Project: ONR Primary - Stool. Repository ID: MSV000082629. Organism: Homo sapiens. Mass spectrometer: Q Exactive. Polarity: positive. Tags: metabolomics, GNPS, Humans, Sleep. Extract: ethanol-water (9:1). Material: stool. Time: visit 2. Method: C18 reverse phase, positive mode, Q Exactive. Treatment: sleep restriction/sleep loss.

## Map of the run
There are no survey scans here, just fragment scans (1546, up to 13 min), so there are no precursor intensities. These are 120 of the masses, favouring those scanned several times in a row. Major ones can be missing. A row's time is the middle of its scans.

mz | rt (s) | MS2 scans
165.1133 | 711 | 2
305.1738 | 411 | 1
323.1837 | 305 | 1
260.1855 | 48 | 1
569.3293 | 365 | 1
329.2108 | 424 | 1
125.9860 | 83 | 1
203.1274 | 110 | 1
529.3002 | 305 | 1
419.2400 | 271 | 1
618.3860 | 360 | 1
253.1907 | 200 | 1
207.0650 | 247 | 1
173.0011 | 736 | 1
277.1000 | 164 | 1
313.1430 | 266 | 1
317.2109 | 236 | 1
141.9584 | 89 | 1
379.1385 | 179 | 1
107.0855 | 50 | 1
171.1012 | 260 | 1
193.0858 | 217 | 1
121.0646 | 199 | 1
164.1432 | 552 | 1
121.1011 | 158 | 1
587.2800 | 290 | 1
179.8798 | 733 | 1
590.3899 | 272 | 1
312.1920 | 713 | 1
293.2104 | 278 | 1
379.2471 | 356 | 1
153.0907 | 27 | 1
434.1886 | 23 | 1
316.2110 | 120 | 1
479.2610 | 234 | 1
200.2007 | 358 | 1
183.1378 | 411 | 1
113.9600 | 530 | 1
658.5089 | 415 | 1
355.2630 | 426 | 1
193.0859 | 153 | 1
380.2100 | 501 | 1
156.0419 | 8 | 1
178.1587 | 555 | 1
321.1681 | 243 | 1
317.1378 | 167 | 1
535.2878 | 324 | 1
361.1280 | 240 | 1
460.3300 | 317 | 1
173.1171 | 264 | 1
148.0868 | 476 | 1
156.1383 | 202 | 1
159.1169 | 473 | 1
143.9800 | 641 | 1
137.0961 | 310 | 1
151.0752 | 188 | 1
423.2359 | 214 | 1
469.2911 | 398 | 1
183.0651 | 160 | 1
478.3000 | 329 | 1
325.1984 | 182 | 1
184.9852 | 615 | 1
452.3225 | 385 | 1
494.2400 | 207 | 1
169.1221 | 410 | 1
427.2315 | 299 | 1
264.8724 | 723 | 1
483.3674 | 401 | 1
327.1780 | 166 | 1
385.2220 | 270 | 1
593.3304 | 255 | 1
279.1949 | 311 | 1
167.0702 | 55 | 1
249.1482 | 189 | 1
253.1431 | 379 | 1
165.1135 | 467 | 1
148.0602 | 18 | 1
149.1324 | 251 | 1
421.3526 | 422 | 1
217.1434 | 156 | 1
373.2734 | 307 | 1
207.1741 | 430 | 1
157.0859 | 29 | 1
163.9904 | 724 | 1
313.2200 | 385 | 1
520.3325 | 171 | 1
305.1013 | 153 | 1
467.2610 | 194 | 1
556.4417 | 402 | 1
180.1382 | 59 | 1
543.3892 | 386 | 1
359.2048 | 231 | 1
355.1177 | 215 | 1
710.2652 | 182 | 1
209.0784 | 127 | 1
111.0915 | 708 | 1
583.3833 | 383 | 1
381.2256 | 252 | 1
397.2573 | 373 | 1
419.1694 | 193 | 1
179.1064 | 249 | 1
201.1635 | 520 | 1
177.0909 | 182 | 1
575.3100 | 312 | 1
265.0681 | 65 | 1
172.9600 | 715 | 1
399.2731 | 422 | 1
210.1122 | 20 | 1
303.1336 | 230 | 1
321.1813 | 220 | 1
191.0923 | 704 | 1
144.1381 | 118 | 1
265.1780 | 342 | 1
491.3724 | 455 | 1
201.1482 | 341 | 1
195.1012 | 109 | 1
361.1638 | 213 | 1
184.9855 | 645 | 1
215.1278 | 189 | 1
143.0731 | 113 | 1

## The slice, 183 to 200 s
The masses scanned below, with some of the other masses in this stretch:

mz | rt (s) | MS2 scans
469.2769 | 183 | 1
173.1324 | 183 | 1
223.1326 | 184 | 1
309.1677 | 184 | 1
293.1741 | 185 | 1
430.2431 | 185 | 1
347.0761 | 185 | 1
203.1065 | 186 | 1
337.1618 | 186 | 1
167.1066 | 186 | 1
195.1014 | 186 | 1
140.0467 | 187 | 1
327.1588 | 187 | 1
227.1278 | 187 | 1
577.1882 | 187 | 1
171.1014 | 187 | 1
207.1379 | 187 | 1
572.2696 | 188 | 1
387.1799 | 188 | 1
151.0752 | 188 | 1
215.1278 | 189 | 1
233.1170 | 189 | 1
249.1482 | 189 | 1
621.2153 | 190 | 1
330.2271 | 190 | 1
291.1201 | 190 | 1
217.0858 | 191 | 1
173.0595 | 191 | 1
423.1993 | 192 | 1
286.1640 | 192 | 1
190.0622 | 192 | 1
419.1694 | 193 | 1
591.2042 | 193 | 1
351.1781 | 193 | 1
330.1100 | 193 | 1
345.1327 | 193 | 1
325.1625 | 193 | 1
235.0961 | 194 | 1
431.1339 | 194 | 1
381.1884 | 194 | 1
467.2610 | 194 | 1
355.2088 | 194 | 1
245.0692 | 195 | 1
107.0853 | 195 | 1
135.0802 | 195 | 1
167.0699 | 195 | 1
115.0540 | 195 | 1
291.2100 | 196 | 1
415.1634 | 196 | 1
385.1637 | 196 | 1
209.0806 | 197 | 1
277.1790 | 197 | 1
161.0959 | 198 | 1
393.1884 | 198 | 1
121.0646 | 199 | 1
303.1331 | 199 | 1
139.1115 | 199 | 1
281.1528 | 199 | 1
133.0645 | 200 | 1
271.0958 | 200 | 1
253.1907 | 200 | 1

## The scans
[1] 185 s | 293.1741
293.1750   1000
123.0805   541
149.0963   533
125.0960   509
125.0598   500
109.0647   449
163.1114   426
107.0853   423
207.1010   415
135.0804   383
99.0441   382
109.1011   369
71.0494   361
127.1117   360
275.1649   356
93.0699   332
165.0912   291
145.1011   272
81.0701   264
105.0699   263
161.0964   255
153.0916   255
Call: Composition C17H25O4+; not identified further.
Fragment ions: 293.1750 precursor | 275.1649 C17H23O3+ | 207.1010 C12H15O3+ | 165.0912 C10H13O2+ | 163.1114 C11H15O+ | 161.0964 C11H13O+ | 153.0916 C9H13O2+ | 149.0963 C10H13O+ | 145.1011 C11H13+ | 135.0804 C9H11O+ | 127.1117 C8H15O+ | 125.0960 C8H13O+ | 125.0598 C7H9O2+ | 123.0805 C8H11O+ | 109.1011 C8H13+ | 109.0647 C7H9O+ | 107.0853 C8H11+ | 105.0699 C8H9+ | 99.0441 C5H7O2+ | 93.0699 C7H9+ | 81.0701 C6H9+ | 71.0494 C4H7O+

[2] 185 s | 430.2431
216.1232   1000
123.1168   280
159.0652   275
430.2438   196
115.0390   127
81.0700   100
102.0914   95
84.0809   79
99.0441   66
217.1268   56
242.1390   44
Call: Composition C21H36NO8+; not identified further. Likely class: Carboxylic acids and derivatives.
Fragment ions: 430.2438 precursor | 242.1390 C12H20NO4+ | 216.1232 C10H18NO4+ | 159.0652 C7H11O4+ | 123.1168 C9H15+ | 115.0390 C5H7O3+ | 102.0914 C5H12NO+ | 99.0441 C5H7O2+ | 84.0809 C5H10N+ | 81.0700 C6H9+

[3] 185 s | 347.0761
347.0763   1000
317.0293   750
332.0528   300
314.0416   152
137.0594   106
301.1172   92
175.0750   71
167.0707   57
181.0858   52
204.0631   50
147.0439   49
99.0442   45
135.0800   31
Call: Composition C17H15O8+; not identified further. Likely class: Flavonoids.
Fragment ions: 347.0763 precursor | 332.0528 C16H12O8+• | 317.0293 C15H9O8+ | 314.0416 C16H10O7+• | 175.0750 C11H11O2+ | 167.0707 C9H11O3+ | 147.0439 C9H7O2+ | 137.0594 C8H9O2+ | 135.0800 C9H11O+ | 99.0442 C5H7O2+

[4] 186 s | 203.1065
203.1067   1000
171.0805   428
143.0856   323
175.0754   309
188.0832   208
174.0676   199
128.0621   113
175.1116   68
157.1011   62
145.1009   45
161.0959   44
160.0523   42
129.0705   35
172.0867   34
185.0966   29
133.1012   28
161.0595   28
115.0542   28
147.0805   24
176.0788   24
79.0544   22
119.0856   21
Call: Composition C13H15O2+; not identified further.
Fragment ions: 203.1067 precursor | 188.0832 C12H12O2+• | 185.0966 C13H13O+ | 175.1116 C12H15O+ | 175.0754 C11H11O2+ | 174.0676 C11H10O2+• | 171.0805 C12H11O+ | 161.0959 C11H13O+ | 161.0595 C10H9O2+ | 157.1011 C12H13+ | 147.0805 C10H11O+ | 145.1009 C11H13+ | 143.0856 C11H11+ | 133.1012 C10H13+ | 129.0705 C10H9+ | 128.0621 C10H8+• | 119.0856 C9H11+ | 115.0542 C9H7+ | 79.0544 C6H7+

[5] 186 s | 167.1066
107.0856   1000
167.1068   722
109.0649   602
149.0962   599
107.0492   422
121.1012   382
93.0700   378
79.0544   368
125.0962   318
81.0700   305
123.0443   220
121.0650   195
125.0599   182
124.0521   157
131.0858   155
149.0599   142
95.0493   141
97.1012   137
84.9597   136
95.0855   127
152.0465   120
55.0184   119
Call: Composition C10H15O2+; not identified further.
Fragment ions: 167.1068 precursor | 149.0962 C10H13O+ | 131.0858 C10H11+ | 125.0962 C8H13O+ | 125.0599 C7H9O2+ | 124.0521 C7H8O2+• | 123.0443 C7H7O2+ | 121.1012 C9H13+ | 121.0650 C8H9O+ | 109.0649 C7H9O+ | 107.0856 C8H11+ | 107.0492 C7H7O+ | 97.1012 C7H13+ | 95.0855 C7H11+ | 95.0493 C6H7O+ | 93.0700 C7H9+ | 81.0700 C6H9+ | 79.0544 C6H7+ | 55.0184 C3H3O+

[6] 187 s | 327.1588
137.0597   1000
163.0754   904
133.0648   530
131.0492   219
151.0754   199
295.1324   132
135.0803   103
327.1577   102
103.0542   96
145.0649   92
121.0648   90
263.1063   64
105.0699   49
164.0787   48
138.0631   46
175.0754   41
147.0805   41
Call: Composition C20H23O4+; not identified further.
Fragment ions: 327.1577 precursor | 295.1324 C19H19O3+ | 263.1063 C18H15O2+ | 175.0754 C11H11O2+ | 163.0754 C10H11O2+ | 151.0754 C9H11O2+ | 147.0805 C10H11O+ | 145.0649 C10H9O+ | 137.0597 C8H9O2+ | 135.0803 C9H11O+ | 133.0648 C9H9O+ | 131.0492 C9H7O+ | 121.0648 C8H9O+ | 105.0699 C8H9+ | 103.0542 C8H7+

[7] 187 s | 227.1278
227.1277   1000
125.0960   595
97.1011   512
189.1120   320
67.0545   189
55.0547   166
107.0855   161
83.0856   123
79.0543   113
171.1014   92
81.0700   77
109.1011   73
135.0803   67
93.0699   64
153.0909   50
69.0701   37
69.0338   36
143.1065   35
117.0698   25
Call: Composition C12H19O4+; not identified further. May be an in-source fragment.
Fragment ions: 227.1277 precursor | 189.1120 C9H17O4+ | 171.1014 C9H15O3+ | 153.0909 C9H13O2+ | 143.1065 C8H15O2+ | 135.0803 C9H11O+ | 125.0960 C8H13O+ | 117.0698 C9H9+ | 109.1011 C8H13+ | 107.0855 C8H11+ | 97.1011 C7H13+ | 93.0699 C7H9+ | 83.0856 C6H11+ | 81.0700 C6H9+ | 79.0543 C6H7+ | 69.0701 C5H9+ | 69.0338 C4H5O+ | 67.0545 C5H7+ | 55.0547 C4H7+

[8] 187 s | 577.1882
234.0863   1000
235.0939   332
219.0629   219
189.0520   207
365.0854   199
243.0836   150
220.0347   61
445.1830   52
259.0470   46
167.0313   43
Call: Likely formula C26H34O13 ([M+Na]+, ion C26H34NaO13+). Likely class: Tannins.
Fragment ions: 445.1830 C22H30NaO8+ | 243.0836 C9H16NaO6+ | 235.0939 C11H16NaO4+ | 234.0863 C11H15NaO4+• | 219.0629 C10H12NaO4+ | 189.0520 C9H10NaO3+ | 167.0313 C6H8NaO4+
Candidates for C26H34O13 [M+Na]+, with the chance of each: COc1cc(C(=O)OCC2OC(Oc3c(OC)cc(CCCO)cc3OC)C(O)C(O)C2O)cc(OC)c1O (in silico) 20% | not listed 80%

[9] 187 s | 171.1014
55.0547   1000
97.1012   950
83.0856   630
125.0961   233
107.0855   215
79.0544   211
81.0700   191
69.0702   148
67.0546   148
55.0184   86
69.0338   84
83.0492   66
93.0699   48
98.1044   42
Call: Composition C9H15O3+; not identified further. Likely class: Lactones.
Fragment ions: 125.0961 C8H13O+ | 107.0855 C8H11+ | 97.1012 C7H13+ | 93.0699 C7H9+ | 83.0856 C6H11+ | 83.0492 C5H7O+ | 81.0700 C6H9+ | 79.0544 C6H7+ | 69.0702 C5H9+ | 69.0338 C4H5O+ | 67.0546 C5H7+ | 55.0547 C4H7+ | 55.0184 C3H3O+

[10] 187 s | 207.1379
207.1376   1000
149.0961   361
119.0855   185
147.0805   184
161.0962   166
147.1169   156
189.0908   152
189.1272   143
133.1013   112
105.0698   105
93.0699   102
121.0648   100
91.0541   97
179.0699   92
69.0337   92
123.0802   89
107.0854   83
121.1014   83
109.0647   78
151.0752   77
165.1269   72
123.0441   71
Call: Composition C13H19O2+; not identified further.
Fragment ions: 207.1376 precursor | 189.1272 C13H17O+ | 165.1269 C11H17O+ | 161.0962 C11H13O+ | 151.0752 C9H11O2+ | 149.0961 C10H13O+ | 147.1169 C11H15+ | 147.0805 C10H11O+ | 133.1013 C10H13+ | 123.0802 C8H11O+ | 123.0441 C7H7O2+ | 121.1014 C9H13+ | 121.0648 C8H9O+ | 119.0855 C9H11+ | 109.0647 C7H9O+ | 107.0854 C8H11+ | 105.0698 C8H9+ | 93.0699 C7H9+ | 91.0541 C7H7+ | 69.0337 C4H5O+

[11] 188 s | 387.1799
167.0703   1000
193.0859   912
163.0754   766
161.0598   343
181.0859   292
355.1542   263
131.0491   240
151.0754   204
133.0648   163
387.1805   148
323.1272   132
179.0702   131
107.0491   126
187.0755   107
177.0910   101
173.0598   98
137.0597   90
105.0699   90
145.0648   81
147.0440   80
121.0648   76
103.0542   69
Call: Composition C22H27O6+; not identified further.
Fragment ions: 387.1805 precursor | 355.1542 C21H23O5+ | 323.1272 C20H19O4+ | 193.0859 C11H13O3+ | 187.0755 C12H11O2+ | 181.0859 C10H13O3+ | 179.0702 C10H11O3+ | 177.0910 C11H13O2+ | 173.0598 C11H9O2+ | 167.0703 C9H11O3+ | 163.0754 C10H11O2+ | 161.0598 C10H9O2+ | 151.0754 C9H11O2+ | 147.0440 C9H7O2+ | 145.0648 C10H9O+ | 137.0597 C8H9O2+ | 133.0648 C9H9O+ | 131.0491 C9H7O+ | 121.0648 C8H9O+ | 107.0491 C7H7O+ | 105.0699 C8H9+ | 103.0542 C8H7+
Candidates for C22H28O7 [M+H-H2O]+, with the chance of each: COCC=Cc1ccc(OC(CO)Cc2cc(OC)c(O)c(OC)c2)c(OC)c1 (in silico) 12% | COCC=Cc1ccc(OC(COC)C(O)c2ccc(O)c(OC)c2)c(OC)c1 8% | not listed 80%

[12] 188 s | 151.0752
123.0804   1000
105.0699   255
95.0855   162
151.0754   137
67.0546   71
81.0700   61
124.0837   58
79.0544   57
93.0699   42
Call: Composition C9H11O2+; not identified further.
Fragment ions: 151.0754 precursor | 123.0804 C8H11O+ | 105.0699 C8H9+ | 95.0855 C7H11+ | 93.0699 C7H9+ | 81.0700 C6H9+ | 79.0544 C6H7+ | 67.0546 C5H7+

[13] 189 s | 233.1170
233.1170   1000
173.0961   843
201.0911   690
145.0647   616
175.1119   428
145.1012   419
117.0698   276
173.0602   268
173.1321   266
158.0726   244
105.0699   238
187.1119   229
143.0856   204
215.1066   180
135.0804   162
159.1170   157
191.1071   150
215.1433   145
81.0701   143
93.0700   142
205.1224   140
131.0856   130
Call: Composition C14H17O3+; not identified further.
Fragment ions: 233.1170 precursor | 215.1066 C14H15O2+ | 205.1224 C13H17O2+ | 201.0911 C13H13O2+ | 191.1071 C12H15O2+ | 187.1119 C13H15O+ | 175.1119 C12H15O+ | 173.0961 C12H13O+ | 173.0602 C11H9O2+ | 159.1170 C12H15+ | 158.0726 C11H10O+• | 145.1012 C11H13+ | 145.0647 C10H9O+ | 143.0856 C11H11+ | 135.0804 C9H11O+ | 131.0856 C10H11+ | 117.0698 C9H9+ | 105.0699 C8H9+ | 93.0700 C7H9+ | 81.0701 C6H9+

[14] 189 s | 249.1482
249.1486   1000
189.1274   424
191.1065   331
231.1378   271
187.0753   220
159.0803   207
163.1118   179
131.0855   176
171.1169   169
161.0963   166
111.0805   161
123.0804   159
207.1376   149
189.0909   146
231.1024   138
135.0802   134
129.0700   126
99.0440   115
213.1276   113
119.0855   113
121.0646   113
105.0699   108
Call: Composition C15H21O3+; not identified further.
Fragment ions: 249.1486 precursor | 231.1378 C15H19O2+ | 213.1276 C15H17O+ | 207.1376 C13H19O2+ | 191.1065 C12H15O2+ | 189.1274 C13H17O+ | 189.0909 C12H13O2+ | 187.0753 C12H11O2+ | 171.1169 C13H15+ | 163.1118 C11H15O+ | 161.0963 C11H13O+ | 159.0803 C11H11O+ | 135.0802 C9H11O+ | 131.0855 C10H11+ | 129.0700 C10H9+ | 123.0804 C8H11O+ | 121.0646 C8H9O+ | 119.0855 C9H11+ | 111.0805 C7H11O+ | 105.0699 C8H9+ | 99.0440 C5H7O2+

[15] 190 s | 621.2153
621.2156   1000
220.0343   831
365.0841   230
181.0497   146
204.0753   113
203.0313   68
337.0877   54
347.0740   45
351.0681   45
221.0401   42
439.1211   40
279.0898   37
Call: Likely formula C28H38O14 ([M+Na]+, ion C28H38NaO14+).
Fragment ions: 621.2156 precursor | 439.1211 C18H24NaO11+ | 365.0841 C15H18NaO9+ | 351.0681 C14H16NaO9+ | 347.0740 C15H16NaO8+ | 220.0343 C9H9NaO5+• | 204.0753 C10H13NaO3+• | 203.0313 C9H8NaO4+ | 181.0497 C9H9O4+

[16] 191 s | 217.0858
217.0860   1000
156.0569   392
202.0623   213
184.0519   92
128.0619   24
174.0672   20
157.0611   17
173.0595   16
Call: Composition C13H13O3+; not identified further.
Fragment ions: 217.0860 precursor | 202.0623 C12H10O3+• | 184.0519 C12H8O2+• | 173.0595 C11H9O2+ | 156.0569 C11H8O+•

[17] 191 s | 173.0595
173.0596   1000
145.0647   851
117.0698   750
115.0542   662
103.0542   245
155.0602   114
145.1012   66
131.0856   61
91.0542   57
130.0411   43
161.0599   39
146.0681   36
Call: Composition C11H9O2+; not identified further.
Fragment ions: 173.0596 precursor | 145.0647 C10H9O+ | 117.0698 C9H9+ | 115.0542 C9H7+ | 103.0542 C8H7+ | 91.0542 C7H7+

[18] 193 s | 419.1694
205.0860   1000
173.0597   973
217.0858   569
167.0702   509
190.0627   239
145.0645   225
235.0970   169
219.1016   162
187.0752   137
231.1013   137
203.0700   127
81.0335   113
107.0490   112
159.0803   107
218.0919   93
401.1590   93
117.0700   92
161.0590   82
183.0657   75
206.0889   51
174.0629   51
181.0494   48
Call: [M+H]+ of C22H26O8: syringaresinol, COc1cc(C2OCC3C(c4cc(OC)c(O)c(OC)c4)OCC23)cc(OC)c1O, or an isomer much like it.
Fragment ions: 401.1590 C22H25O7+ | 235.0970 C13H15O4+ | 231.1013 C14H15O3+ | 219.1016 C13H15O3+ | 217.0858 C13H13O3+ | 205.0860 C12H13O3+ | 203.0700 C12H11O3+ | 190.0627 C11H10O3+• | 187.0752 C12H11O2+ | 183.0657 C9H11O4+ | 181.0494 C9H9O4+ | 173.0597 C11H9O2+ | 167.0702 C9H11O3+ | 161.0590 C10H9O2+ | 159.0803 C11H11O+ | 145.0645 C10H9O+ | 117.0700 C9H9+ | 107.0490 C7H7O+ | 81.0335 C5H5O+
Candidates for C22H26O8 [M+H]+, with the chance of each: syringaresinol, COc1cc(C2OCC3C(c4cc(OC)c(O)c(OC)c4)OCC23)cc(OC)c1O 48% | COc1cc(O)cc(OC)c1C1OCC2C(c3c(OC)cc(O)cc3OC)OCC12 4% | not listed 48%

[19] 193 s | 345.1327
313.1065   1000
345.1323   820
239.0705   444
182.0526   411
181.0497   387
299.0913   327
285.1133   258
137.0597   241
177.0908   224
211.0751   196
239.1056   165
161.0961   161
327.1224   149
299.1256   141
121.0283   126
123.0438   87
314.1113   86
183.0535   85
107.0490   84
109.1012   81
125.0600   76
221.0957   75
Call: Likely formula C19H20O6 ([M+H]+, ion C19H21O6+).
Fragment ions: 345.1323 precursor | 327.1224 C19H19O5+ | 313.1065 C18H17O5+ | 299.0913 C17H15O5+ | 239.0705 C15H11O3+ | 221.0957 C16H13O+ | 211.0751 C14H11O2+ | 181.0497 C9H9O4+ | 177.0908 C11H13O2+ | 161.0961 C11H13O+ | 137.0597 C8H9O2+ | 125.0600 C7H9O2+ | 123.0438 C7H7O2+ | 121.0283 C7H5O2+ | 109.1012 C8H13+ | 107.0490 C7H7O+

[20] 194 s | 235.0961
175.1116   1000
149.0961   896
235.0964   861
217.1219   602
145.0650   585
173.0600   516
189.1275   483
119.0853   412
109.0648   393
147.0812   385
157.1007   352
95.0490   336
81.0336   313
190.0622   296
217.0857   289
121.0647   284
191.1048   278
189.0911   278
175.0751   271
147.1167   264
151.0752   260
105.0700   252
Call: Composition C13H15O4+; not identified further.
Fragment ions: 235.0964 precursor | 217.0857 C13H13O3+ | 190.0622 C11H10O3+• | 189.0911 C12H13O2+ | 175.0751 C11H11O2+ | 173.0600 C11H9O2+ | 157.1007 C12H13+ | 151.0752 C9H11O2+ | 149.0961 C10H13O+ | 147.1167 C11H15+ | 147.0812 C10H11O+ | 145.0650 C10H9O+ | 121.0647 C8H9O+ | 119.0853 C9H11+ | 109.0648 C7H9O+ | 105.0700 C8H9+ | 95.0490 C6H7O+ | 81.0336 C5H5O+

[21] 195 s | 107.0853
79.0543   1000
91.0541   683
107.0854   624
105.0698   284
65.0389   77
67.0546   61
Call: Composition C8H11+; not identified further.
Fragment ions: 107.0854 precursor | 91.0541 C7H7+ | 79.0543 C6H7+ | 67.0546 C5H7+ | 65.0389 C5H5+

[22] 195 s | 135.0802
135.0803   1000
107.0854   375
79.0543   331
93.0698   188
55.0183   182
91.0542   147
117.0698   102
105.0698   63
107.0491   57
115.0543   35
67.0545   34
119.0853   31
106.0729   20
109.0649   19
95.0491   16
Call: Composition C9H11O+; not identified further.
Fragment ions: 135.0803 precursor | 117.0698 C9H9+ | 109.0649 C7H9O+ | 107.0854 C8H11+ | 107.0491 C7H7O+ | 105.0698 C8H9+ | 95.0491 C6H7O+ | 93.0698 C7H9+ | 91.0542 C7H7+ | 79.0543 C6H7+ | 67.0545 C5H7+ | 55.0183 C3H3O+

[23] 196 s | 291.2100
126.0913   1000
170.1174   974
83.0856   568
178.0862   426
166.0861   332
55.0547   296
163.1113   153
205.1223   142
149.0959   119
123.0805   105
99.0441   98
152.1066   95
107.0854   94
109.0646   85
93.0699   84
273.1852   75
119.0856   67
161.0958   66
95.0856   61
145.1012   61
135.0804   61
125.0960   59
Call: Fragments with one fitting formula: 145.1012 C11H13+, 119.0856 C9H11+, 107.0854 C8H11+, 95.0856 C7H11+, 93.0699 C7H9+, 83.0856 C6H11+, 55.0547 C4H7+.

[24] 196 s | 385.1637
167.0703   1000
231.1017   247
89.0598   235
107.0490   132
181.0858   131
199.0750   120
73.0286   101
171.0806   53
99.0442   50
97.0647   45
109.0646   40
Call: Likely formula C22H24O6 ([M+H]+, ion C22H25O6+).
Fragment ions: 231.1017 C14H15O3+ | 199.0750 C13H11O2+ | 181.0858 C10H13O3+ | 171.0806 C12H11O+ | 167.0703 C9H11O3+ | 109.0646 C7H9O+ | 107.0490 C7H7O+ | 99.0442 C5H7O2+ | 97.0647 C6H9O+ | 73.0286 C3H5O2+

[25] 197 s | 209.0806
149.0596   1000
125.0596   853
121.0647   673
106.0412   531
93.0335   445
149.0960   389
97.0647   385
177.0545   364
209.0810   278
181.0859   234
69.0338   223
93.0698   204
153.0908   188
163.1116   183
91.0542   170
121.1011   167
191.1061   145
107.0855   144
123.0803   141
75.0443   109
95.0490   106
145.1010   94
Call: Composition C11H13O4+; not identified further.
Fragment ions: 209.0810 precursor | 181.0859 C10H13O3+ | 177.0545 C10H9O3+ | 153.0908 C9H13O2+ | 149.0596 C9H9O2+ | 125.0596 C7H9O2+ | 123.0803 C8H11O+ | 121.1011 C9H13+ | 121.0647 C8H9O+ | 107.0855 C8H11+ | 106.0412 C7H6O+• | 97.0647 C6H9O+ | 95.0490 C6H7O+ | 93.0698 C7H9+ | 93.0335 C6H5O+ | 91.0542 C7H7+ | 75.0443 C3H7O2+ | 69.0338 C4H5O+

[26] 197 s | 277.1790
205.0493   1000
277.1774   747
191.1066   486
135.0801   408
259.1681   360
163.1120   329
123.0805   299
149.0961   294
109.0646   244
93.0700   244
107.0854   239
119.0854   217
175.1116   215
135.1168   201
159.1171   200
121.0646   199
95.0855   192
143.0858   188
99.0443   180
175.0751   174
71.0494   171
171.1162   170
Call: Composition C17H25O3+; not identified further.
Fragment ions: 277.1774 precursor | 191.1066 C12H15O2+ | 175.1116 C12H15O+ | 175.0751 C11H11O2+ | 171.1162 C13H15+ | 163.1120 C11H15O+ | 159.1171 C12H15+ | 149.0961 C10H13O+ | 143.0858 C11H11+ | 135.1168 C10H15+ | 135.0801 C9H11O+ | 123.0805 C8H11O+ | 121.0646 C8H9O+ | 119.0854 C9H11+ | 109.0646 C7H9O+ | 107.0854 C8H11+ | 99.0443 C5H7O2+ | 95.0855 C7H11+ | 93.0700 C7H9+ | 71.0494 C4H7O+

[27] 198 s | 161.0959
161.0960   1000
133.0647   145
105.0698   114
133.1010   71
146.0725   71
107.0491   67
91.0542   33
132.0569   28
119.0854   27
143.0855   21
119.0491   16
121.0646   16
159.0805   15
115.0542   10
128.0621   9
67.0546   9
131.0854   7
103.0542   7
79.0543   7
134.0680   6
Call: Composition C11H13O+; not identified further.
Fragment ions: 161.0960 precursor | 146.0725 C10H10O+• | 143.0855 C11H11+ | 133.1010 C10H13+ | 133.0647 C9H9O+ | 132.0569 C9H8O+• | 131.0854 C10H11+ | 121.0646 C8H9O+ | 119.0854 C9H11+ | 119.0491 C8H7O+ | 115.0542 C9H7+ | 107.0491 C7H7O+ | 105.0698 C8H9+ | 103.0542 C8H7+ | 91.0542 C7H7+ | 79.0543 C6H7+ | 67.0546 C5H7+

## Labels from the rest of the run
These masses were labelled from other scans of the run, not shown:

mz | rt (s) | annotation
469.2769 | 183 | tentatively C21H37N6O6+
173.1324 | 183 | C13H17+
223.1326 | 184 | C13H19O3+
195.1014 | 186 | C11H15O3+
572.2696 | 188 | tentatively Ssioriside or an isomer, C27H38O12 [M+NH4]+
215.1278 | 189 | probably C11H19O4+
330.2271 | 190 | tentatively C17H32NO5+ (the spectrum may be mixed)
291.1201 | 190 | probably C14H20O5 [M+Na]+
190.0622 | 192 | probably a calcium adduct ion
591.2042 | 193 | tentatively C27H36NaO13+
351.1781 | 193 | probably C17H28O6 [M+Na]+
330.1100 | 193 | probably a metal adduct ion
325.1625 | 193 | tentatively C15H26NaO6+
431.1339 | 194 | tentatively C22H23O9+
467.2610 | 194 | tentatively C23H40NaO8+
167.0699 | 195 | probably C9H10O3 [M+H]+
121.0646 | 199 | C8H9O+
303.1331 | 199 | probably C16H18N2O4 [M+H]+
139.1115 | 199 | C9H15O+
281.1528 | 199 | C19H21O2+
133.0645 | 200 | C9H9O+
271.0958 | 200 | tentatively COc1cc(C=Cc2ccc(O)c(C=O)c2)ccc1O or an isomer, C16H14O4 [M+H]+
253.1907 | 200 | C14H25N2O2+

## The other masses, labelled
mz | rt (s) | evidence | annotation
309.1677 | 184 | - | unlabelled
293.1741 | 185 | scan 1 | C17H25O4+
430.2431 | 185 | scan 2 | C21H36NO8+
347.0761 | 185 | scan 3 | C17H15O8+
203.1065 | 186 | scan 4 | C13H15O2+
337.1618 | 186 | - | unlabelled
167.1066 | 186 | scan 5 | C10H15O2+
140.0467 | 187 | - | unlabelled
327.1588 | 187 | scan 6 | C20H23O4+
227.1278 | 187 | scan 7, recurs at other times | C12H19O4+ (perhaps background, or a peak's tail)
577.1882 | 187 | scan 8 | probably C26H34O13 [M+Na]+
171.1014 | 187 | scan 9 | C9H15O3+
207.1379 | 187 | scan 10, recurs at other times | C13H19O2+ (perhaps background, or a peak's tail)
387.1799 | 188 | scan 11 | C22H27O6+
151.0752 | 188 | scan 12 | C9H11O2+
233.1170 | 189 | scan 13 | C14H17O3+
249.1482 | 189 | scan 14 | C15H21O3+
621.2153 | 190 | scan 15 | probably C28H38O14 [M+Na]+
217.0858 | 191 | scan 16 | C13H13O3+
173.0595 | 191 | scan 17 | C11H9O2+
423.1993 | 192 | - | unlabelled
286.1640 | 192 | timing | probably [M+NH4]+ of the molecule that gives 291.1201 (C14H20O5)
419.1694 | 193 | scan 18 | syringaresinol or an isomer, C22H26O8 [M+H]+
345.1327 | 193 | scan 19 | probably C19H20O6 [M+H]+
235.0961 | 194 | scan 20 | C13H15O4+
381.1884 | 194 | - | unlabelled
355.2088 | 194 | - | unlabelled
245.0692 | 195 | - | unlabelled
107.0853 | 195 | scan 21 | C8H11+
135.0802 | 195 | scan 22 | C9H11O+
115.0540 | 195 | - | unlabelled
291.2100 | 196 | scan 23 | unlabelled
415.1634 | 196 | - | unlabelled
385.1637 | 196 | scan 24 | probably C22H24O6 [M+H]+
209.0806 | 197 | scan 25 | C11H13O4+
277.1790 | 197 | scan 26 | C17H25O3+
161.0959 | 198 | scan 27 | C11H13O+
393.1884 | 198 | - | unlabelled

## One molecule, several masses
- At 190 s, 2 masses probably come from one molecule, C14H20O5: 291.1201 [M+Na]+ and 286.1640 [M+NH4]+.